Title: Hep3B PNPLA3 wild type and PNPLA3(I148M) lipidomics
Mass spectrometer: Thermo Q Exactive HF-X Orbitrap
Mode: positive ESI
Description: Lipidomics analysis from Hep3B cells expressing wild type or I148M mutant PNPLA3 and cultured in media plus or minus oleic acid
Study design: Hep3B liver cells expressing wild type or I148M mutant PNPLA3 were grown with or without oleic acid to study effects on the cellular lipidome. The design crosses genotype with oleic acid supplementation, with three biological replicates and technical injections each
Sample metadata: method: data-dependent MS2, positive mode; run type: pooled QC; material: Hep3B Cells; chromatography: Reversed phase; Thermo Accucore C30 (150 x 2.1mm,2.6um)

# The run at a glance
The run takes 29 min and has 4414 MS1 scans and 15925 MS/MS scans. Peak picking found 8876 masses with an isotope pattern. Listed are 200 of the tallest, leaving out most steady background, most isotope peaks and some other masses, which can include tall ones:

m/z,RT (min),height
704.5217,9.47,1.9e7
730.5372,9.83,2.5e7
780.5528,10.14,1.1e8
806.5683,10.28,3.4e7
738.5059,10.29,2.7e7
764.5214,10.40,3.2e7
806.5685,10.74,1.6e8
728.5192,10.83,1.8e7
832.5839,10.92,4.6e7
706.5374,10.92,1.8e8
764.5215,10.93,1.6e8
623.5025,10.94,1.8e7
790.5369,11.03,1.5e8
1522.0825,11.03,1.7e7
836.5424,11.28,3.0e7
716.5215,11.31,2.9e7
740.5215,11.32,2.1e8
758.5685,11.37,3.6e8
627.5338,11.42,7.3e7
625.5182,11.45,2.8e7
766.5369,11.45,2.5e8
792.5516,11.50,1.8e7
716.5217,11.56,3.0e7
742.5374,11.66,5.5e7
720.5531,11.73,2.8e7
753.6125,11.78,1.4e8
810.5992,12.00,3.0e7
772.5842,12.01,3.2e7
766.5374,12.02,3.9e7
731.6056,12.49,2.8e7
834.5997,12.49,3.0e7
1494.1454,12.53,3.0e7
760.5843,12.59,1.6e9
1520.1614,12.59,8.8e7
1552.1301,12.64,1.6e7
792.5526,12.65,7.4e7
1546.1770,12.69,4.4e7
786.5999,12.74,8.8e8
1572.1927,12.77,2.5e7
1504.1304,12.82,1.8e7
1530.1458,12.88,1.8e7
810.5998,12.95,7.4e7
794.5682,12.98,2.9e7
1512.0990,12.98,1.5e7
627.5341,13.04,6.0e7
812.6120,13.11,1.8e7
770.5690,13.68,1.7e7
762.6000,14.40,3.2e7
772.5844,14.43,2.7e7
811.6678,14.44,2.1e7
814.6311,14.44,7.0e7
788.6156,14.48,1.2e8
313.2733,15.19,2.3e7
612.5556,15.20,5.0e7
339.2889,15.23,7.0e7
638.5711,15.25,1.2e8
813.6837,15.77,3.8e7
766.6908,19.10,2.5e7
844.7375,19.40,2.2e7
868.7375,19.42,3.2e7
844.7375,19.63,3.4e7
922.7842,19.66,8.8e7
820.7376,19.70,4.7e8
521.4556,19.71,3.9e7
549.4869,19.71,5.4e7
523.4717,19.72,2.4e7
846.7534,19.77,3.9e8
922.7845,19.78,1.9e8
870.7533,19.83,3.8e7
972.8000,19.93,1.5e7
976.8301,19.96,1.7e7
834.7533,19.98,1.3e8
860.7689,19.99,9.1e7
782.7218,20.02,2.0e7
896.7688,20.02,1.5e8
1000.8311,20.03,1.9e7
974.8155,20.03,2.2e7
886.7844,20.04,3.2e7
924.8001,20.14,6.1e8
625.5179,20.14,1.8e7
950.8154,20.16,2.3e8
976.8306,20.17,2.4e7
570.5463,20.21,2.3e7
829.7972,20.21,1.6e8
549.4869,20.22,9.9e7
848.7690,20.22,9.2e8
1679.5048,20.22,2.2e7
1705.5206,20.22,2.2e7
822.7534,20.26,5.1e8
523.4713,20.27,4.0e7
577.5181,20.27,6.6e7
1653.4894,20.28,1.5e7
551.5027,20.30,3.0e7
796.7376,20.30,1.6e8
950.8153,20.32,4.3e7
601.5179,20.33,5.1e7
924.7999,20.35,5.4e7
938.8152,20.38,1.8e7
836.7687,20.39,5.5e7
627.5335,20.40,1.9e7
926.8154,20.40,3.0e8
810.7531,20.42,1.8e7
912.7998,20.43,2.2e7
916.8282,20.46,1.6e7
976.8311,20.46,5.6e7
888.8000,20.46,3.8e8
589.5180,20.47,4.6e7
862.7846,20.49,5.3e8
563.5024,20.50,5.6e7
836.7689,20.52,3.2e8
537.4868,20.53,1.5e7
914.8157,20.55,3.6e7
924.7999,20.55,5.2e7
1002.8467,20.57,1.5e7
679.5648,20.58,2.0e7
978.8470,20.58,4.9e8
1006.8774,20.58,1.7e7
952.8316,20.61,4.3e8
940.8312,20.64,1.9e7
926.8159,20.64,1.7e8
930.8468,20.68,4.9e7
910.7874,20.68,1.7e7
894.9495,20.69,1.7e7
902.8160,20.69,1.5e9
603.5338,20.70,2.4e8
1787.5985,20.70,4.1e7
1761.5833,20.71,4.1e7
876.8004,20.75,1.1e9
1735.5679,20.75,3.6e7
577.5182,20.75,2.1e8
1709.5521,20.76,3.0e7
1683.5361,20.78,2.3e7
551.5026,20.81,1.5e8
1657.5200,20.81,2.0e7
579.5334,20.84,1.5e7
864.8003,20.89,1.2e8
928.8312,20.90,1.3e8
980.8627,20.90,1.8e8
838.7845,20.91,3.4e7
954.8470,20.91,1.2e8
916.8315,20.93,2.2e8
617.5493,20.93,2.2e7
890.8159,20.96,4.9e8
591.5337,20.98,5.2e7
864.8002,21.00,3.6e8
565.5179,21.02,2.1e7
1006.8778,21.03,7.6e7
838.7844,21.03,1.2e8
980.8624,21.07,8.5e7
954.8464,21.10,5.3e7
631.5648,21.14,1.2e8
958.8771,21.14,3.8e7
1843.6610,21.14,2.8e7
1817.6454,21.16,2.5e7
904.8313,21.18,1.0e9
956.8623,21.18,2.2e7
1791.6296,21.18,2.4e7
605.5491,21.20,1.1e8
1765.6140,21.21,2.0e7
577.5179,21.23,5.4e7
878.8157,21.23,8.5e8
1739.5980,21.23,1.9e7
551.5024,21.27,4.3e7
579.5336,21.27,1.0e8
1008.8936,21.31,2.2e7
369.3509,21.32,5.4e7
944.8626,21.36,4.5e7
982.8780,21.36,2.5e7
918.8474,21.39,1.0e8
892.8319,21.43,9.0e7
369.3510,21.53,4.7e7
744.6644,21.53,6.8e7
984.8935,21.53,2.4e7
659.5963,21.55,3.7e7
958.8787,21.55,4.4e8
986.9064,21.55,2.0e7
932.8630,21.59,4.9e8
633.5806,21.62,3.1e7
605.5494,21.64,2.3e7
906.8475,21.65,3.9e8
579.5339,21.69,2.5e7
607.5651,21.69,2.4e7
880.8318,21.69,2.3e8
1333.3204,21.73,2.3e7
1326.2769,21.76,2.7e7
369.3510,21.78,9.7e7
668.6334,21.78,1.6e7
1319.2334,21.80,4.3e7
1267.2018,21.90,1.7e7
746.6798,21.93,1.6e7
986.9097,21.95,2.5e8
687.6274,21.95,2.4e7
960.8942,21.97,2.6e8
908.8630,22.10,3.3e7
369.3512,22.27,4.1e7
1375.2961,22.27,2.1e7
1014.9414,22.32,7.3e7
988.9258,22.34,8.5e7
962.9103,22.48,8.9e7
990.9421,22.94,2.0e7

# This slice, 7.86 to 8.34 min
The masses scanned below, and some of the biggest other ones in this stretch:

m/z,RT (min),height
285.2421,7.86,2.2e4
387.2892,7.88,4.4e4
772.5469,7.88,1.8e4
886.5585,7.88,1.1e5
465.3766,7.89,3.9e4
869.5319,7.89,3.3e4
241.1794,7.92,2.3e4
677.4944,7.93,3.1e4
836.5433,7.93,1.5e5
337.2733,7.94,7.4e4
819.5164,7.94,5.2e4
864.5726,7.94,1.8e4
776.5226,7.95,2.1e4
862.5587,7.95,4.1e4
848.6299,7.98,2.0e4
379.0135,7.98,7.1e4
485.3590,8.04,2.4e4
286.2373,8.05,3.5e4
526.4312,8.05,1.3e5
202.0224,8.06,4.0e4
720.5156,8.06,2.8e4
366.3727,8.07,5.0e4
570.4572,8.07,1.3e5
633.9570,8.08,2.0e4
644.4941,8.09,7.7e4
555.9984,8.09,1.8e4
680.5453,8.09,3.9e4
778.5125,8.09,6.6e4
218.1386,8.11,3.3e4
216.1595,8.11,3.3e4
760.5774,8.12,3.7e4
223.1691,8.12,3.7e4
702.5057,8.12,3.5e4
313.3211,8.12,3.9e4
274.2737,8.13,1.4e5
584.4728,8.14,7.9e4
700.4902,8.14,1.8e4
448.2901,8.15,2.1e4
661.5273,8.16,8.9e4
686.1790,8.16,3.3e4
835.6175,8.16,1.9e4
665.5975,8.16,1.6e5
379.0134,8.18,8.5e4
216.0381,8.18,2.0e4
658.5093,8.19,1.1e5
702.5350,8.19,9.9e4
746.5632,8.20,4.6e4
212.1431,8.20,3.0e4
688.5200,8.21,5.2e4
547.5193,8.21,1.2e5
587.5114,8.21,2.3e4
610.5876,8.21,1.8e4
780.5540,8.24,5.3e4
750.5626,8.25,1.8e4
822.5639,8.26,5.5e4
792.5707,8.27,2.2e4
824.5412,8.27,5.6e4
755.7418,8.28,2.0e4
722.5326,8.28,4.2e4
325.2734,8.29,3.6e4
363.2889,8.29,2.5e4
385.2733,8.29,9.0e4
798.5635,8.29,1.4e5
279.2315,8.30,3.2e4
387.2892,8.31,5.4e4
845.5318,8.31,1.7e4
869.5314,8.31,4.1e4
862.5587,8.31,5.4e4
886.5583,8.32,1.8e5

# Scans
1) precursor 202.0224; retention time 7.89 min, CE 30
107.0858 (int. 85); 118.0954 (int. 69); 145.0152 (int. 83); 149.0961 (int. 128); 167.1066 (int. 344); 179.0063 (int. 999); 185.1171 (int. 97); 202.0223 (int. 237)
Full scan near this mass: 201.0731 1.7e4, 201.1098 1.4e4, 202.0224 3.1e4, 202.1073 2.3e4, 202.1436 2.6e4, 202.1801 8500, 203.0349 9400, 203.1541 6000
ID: Unknown. The spectrum may be mixed.

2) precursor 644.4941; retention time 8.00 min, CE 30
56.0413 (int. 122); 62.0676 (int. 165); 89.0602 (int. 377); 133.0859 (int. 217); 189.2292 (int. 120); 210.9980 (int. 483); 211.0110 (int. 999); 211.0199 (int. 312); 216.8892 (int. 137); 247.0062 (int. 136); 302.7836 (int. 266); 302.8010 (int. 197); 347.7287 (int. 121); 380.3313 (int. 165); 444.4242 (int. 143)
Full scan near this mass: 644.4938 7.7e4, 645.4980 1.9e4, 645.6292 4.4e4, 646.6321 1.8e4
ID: Not annotated.

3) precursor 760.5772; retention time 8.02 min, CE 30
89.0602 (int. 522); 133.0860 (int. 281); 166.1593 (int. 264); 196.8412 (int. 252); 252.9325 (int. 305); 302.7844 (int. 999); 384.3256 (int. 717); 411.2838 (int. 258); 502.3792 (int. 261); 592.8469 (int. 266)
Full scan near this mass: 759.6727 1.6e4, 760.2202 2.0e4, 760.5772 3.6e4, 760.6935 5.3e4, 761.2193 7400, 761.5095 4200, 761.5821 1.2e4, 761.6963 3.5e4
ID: Assigned product ions: 166.1593 C11H20N+, 133.0860 C6H13O3+, 89.0602 C4H9O2+. Best ion formula, uncertain: C38H82NO13+. The spectrum may be mixed.

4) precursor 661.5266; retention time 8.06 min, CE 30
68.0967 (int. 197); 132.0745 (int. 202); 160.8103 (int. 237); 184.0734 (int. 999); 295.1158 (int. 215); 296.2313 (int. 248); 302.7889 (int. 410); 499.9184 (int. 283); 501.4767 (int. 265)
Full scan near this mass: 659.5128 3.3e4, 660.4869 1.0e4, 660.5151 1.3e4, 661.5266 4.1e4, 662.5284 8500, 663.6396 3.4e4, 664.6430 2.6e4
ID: Lipid: SM 31:1;O2 (C36H73N2O6P, [M+H]+).

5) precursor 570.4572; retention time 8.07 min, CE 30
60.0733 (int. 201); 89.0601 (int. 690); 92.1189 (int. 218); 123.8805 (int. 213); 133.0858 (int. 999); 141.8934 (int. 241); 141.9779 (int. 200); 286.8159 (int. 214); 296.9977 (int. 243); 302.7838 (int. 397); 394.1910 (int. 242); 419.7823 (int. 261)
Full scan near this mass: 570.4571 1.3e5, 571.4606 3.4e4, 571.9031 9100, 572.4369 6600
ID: No annotation.

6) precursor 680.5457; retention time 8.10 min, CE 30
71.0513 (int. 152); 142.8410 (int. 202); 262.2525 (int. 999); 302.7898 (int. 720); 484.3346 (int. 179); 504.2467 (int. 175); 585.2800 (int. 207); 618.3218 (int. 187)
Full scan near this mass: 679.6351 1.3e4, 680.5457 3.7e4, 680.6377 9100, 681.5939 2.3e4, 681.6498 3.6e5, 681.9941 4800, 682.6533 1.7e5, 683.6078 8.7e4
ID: Best ion formula, uncertain: C40H74NO7+. Some main peaks are unassigned, so the spectrum may be mixed.

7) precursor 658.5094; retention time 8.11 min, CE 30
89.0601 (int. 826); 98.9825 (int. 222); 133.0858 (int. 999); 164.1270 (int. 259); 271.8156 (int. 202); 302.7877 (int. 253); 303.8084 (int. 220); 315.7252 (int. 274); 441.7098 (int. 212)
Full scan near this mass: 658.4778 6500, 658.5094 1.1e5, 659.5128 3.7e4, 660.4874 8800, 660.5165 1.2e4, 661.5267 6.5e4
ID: Assigned product ions: 133.0858 C6H13O3+, 89.0601 C4H9O2+. Best ion formula, uncertain: C33H72NO11+. Estimated probability 0.69.
Ranked candidates for C33H68O11 [M+NH4]+: 0.16 C13-Alcohol-10-ethoxylate, CCCCCCCCCCCCCOCCOCCOCCOCCOCCOCCOCCOCCOCCOCCO; 0.84 none of these

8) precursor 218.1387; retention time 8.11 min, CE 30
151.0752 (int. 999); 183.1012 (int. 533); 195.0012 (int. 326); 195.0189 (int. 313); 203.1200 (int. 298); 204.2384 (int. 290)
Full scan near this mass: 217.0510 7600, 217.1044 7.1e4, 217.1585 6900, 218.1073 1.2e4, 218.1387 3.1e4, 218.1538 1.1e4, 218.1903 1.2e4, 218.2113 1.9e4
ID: Precursor loses H2O + NH3 to 183.1012. Fragments: 183.1012 C10H15O3+, 151.0752 C9H11O2+. Best ion formula, uncertain: C10H20NO4+. Estimated probability 0.59. The spectrum may be mixed.

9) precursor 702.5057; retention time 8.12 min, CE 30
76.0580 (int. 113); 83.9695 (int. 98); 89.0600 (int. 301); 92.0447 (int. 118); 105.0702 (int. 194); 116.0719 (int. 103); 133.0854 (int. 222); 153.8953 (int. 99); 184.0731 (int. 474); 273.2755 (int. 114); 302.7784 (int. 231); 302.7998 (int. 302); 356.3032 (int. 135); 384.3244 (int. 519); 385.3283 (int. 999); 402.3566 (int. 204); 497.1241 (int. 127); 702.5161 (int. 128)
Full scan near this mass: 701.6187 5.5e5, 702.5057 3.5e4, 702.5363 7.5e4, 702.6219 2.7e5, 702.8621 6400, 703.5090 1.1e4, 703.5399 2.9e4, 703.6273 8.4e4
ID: Assigned product ions: 184.0731 C5H15NO4P+, 116.0719 C5H10NO2+, 105.0702 C8H9+. Best ion formula, uncertain: C38H73NO8P+. The spectrum may be mixed.

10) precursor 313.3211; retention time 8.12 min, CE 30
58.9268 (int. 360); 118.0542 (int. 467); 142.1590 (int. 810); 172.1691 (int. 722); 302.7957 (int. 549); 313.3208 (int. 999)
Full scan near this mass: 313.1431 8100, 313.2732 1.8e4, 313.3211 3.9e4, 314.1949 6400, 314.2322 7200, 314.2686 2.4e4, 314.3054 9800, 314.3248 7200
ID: Assigned product ions: 172.1691 C10H22NO+, 142.1590 C9H20N+. Best ion formula, uncertain: C19H41N2O+. Estimated probability 0.67.

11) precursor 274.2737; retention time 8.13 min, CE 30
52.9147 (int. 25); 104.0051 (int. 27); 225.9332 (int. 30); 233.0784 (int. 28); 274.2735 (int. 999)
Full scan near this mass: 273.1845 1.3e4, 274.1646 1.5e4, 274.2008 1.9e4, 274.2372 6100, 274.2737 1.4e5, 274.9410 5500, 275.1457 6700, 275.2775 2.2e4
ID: The ion is C16H36NO2+. This scan alone may not settle the call.

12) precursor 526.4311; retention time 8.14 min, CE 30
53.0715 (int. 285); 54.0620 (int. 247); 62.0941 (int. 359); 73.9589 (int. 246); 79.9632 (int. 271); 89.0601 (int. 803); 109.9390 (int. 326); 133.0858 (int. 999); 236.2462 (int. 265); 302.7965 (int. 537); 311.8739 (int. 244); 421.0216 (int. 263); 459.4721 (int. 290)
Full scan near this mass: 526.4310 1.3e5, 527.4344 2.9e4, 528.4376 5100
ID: Unassigned.

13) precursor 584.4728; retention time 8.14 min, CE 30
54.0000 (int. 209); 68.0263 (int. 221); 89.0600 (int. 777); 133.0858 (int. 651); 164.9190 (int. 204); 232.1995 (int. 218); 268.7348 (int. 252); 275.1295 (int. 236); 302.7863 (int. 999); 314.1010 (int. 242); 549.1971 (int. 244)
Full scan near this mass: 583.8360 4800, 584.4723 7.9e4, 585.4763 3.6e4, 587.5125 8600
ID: Unassigned.

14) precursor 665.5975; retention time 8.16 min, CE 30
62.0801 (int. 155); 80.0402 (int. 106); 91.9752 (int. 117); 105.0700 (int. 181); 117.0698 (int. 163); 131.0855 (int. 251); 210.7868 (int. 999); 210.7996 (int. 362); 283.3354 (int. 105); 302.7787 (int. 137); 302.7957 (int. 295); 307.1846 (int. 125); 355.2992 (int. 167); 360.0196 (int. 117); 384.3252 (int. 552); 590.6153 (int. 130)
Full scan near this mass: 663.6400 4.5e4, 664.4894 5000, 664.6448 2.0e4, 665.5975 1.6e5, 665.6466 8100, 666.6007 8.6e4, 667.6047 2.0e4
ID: Unknown.

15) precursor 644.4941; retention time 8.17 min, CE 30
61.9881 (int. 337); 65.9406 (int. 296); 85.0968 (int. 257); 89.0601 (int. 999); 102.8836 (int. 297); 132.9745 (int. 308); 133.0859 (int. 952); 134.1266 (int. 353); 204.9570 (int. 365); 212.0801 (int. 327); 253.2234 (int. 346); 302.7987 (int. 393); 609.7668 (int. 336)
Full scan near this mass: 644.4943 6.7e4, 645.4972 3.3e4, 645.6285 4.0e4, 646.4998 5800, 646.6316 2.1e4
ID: Fragment formulas: 133.0859 C6H13O3+, 89.0601 C4H9O2+. Best ion formula, uncertain: C32H70NO11+. Some main peaks are unassigned, so the spectrum may be mixed.

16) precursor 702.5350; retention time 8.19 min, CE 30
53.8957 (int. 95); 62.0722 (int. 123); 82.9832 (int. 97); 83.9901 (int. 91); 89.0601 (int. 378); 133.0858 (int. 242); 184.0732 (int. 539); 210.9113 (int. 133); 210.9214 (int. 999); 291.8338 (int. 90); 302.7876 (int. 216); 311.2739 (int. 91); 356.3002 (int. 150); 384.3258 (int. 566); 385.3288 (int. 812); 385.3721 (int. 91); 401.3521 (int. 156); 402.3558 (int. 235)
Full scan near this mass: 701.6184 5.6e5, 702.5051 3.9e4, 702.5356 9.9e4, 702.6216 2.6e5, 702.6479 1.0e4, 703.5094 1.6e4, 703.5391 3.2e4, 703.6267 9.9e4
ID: No confident match or formula. The spectrum may be mixed.

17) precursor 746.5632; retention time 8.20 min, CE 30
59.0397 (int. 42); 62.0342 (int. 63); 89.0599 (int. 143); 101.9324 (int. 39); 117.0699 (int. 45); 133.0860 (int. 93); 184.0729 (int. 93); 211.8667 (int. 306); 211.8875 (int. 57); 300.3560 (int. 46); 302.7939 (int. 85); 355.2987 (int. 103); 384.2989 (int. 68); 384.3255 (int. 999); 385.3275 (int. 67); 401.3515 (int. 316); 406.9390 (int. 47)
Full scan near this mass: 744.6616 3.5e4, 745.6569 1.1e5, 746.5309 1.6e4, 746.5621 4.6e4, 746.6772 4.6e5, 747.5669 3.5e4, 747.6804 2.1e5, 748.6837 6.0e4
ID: Unassigned. The spectrum may be mixed.

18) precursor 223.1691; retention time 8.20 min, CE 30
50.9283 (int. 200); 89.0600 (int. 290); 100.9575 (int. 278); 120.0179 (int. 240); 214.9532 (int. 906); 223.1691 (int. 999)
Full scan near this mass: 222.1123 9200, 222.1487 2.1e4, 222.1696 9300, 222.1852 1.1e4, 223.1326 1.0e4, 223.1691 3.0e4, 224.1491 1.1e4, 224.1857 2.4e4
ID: Best ion formula, uncertain: C14H23O2+. This scan alone may not settle the call. Some main peaks are unassigned, so the spectrum may be mixed.

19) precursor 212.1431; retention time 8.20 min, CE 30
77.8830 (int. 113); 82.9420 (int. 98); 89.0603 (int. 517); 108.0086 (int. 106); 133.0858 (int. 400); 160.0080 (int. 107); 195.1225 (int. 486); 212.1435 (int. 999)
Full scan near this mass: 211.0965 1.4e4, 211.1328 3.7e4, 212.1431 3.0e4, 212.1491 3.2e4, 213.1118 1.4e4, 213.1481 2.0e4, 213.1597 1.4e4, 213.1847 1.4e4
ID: No confident match or formula. The spectrum may be mixed.

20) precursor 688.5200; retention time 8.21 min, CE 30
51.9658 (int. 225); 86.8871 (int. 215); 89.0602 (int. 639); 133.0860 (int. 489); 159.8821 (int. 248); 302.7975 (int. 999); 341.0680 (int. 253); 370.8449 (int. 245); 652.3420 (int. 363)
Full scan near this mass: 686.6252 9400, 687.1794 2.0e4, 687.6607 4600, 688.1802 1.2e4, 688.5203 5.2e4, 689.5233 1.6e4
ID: Peaks explained: 133.0860 C6H13O3+, 89.0602 C4H9O2+. Best ion formula, uncertain: C34H74NO12+. Some main peaks are unassigned, so the spectrum may be mixed.

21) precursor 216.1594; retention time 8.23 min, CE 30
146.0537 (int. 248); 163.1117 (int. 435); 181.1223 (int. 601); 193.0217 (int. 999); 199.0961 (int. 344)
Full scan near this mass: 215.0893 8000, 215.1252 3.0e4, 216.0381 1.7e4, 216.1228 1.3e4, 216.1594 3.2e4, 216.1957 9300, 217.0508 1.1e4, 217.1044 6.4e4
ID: Precursor loses H2O + NH3 to 181.1223. The spectrum may be mixed.

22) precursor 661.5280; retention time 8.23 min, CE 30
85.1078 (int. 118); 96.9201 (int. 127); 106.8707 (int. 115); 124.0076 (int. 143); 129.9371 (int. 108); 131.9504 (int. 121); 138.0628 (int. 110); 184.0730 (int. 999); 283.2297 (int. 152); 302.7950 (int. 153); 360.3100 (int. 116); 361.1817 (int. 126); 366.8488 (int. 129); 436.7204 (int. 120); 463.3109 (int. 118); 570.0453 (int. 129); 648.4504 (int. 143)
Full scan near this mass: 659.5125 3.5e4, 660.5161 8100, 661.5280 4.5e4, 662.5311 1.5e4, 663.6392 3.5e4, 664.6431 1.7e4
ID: SM 31:1;O2, C36H73N2O6P, [M+H]+; sphingomyelin by its class-specific fragments.

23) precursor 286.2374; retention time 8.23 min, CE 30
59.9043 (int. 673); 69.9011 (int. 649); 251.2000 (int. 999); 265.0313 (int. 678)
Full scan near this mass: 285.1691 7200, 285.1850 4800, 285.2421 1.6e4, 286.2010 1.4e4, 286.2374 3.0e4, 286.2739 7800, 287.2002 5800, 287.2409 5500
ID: Best ion formula, uncertain: C16H32NO3+. Some main peaks are unassigned, so the spectrum may be mixed.

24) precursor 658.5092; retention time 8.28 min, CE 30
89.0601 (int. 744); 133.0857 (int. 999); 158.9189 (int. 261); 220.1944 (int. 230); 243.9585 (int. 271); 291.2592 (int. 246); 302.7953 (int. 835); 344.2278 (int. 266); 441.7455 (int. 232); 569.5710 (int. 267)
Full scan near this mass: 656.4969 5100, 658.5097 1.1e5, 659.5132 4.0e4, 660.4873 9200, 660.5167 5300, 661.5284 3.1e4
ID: Assigned product ions: 133.0857 C6H13O3+, 89.0601 C4H9O2+. Best ion formula, uncertain: C33H72NO11+. Some main peaks are unassigned, so the spectrum may be mixed.

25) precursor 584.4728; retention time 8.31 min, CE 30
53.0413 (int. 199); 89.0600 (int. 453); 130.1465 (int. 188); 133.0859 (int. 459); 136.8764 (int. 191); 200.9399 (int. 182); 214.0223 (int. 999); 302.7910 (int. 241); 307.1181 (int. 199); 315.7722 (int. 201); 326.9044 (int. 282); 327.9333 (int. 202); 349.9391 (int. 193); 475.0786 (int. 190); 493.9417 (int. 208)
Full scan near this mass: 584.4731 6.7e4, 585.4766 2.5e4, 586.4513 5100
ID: Unassigned.

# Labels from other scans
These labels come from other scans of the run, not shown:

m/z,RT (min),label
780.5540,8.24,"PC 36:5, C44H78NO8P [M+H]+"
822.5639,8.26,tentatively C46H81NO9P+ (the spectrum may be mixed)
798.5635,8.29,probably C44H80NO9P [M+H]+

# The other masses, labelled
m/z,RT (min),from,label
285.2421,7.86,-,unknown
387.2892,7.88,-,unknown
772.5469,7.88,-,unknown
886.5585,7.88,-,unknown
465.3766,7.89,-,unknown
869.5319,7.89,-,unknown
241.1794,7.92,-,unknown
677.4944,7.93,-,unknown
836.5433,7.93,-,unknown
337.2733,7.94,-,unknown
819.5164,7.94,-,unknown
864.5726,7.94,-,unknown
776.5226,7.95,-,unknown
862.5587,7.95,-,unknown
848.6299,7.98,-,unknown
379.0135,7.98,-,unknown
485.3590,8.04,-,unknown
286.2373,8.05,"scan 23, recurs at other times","tentatively C16H32NO3+ (the spectrum may be mixed) (perhaps background, or a peak's tail)"
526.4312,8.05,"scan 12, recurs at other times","unknown (perhaps background, or a peak's tail)"
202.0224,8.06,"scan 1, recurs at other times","unknown (perhaps background, or a peak's tail)"
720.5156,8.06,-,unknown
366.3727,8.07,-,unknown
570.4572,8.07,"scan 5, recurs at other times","unknown (perhaps background, or a peak's tail)"
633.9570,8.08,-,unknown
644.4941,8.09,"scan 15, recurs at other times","tentatively C32H70NO11+ (the spectrum may be mixed) (perhaps background, or a peak's tail)"
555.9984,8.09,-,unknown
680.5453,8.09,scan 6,tentatively C40H74NO7+ (the spectrum may be mixed)
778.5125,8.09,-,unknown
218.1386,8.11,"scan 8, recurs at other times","tentatively C10H20NO4+ (the spectrum may be mixed) (perhaps background, or a peak's tail)"
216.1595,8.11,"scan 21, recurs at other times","unknown (perhaps background, or a peak's tail)"
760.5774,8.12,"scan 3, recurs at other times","tentatively C38H82NO13+ (the spectrum may be mixed) (perhaps background, or a peak's tail)"
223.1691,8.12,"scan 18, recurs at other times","tentatively C14H23O2+ (the spectrum may be mixed) (perhaps background, or a peak's tail)"
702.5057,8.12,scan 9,tentatively C38H73NO8P+ (the spectrum may be mixed)
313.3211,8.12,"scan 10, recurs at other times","tentatively C19H41N2O+ (perhaps background, or a peak's tail)"
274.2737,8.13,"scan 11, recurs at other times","probably C16H36NO2+ (perhaps background, or a peak's tail)"
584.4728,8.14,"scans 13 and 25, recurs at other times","unknown (perhaps background, or a peak's tail)"
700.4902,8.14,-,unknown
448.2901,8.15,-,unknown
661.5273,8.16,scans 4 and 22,"SM 31:1;O2, C36H73N2O6P [M+H]+"
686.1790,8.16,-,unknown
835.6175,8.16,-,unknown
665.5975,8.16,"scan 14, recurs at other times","unknown (perhaps background, or a peak's tail)"
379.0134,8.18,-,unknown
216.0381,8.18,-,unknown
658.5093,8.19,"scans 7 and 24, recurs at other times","tentatively C33H72NO11+ (perhaps background, or a peak's tail)"
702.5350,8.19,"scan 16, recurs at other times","unknown (perhaps background, or a peak's tail)"
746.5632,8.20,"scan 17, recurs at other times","unknown (perhaps background, or a peak's tail)"
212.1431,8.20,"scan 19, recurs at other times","unknown (perhaps background, or a peak's tail)"
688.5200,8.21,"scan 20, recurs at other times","tentatively C34H74NO12+ (the spectrum may be mixed) (perhaps background, or a peak's tail)"
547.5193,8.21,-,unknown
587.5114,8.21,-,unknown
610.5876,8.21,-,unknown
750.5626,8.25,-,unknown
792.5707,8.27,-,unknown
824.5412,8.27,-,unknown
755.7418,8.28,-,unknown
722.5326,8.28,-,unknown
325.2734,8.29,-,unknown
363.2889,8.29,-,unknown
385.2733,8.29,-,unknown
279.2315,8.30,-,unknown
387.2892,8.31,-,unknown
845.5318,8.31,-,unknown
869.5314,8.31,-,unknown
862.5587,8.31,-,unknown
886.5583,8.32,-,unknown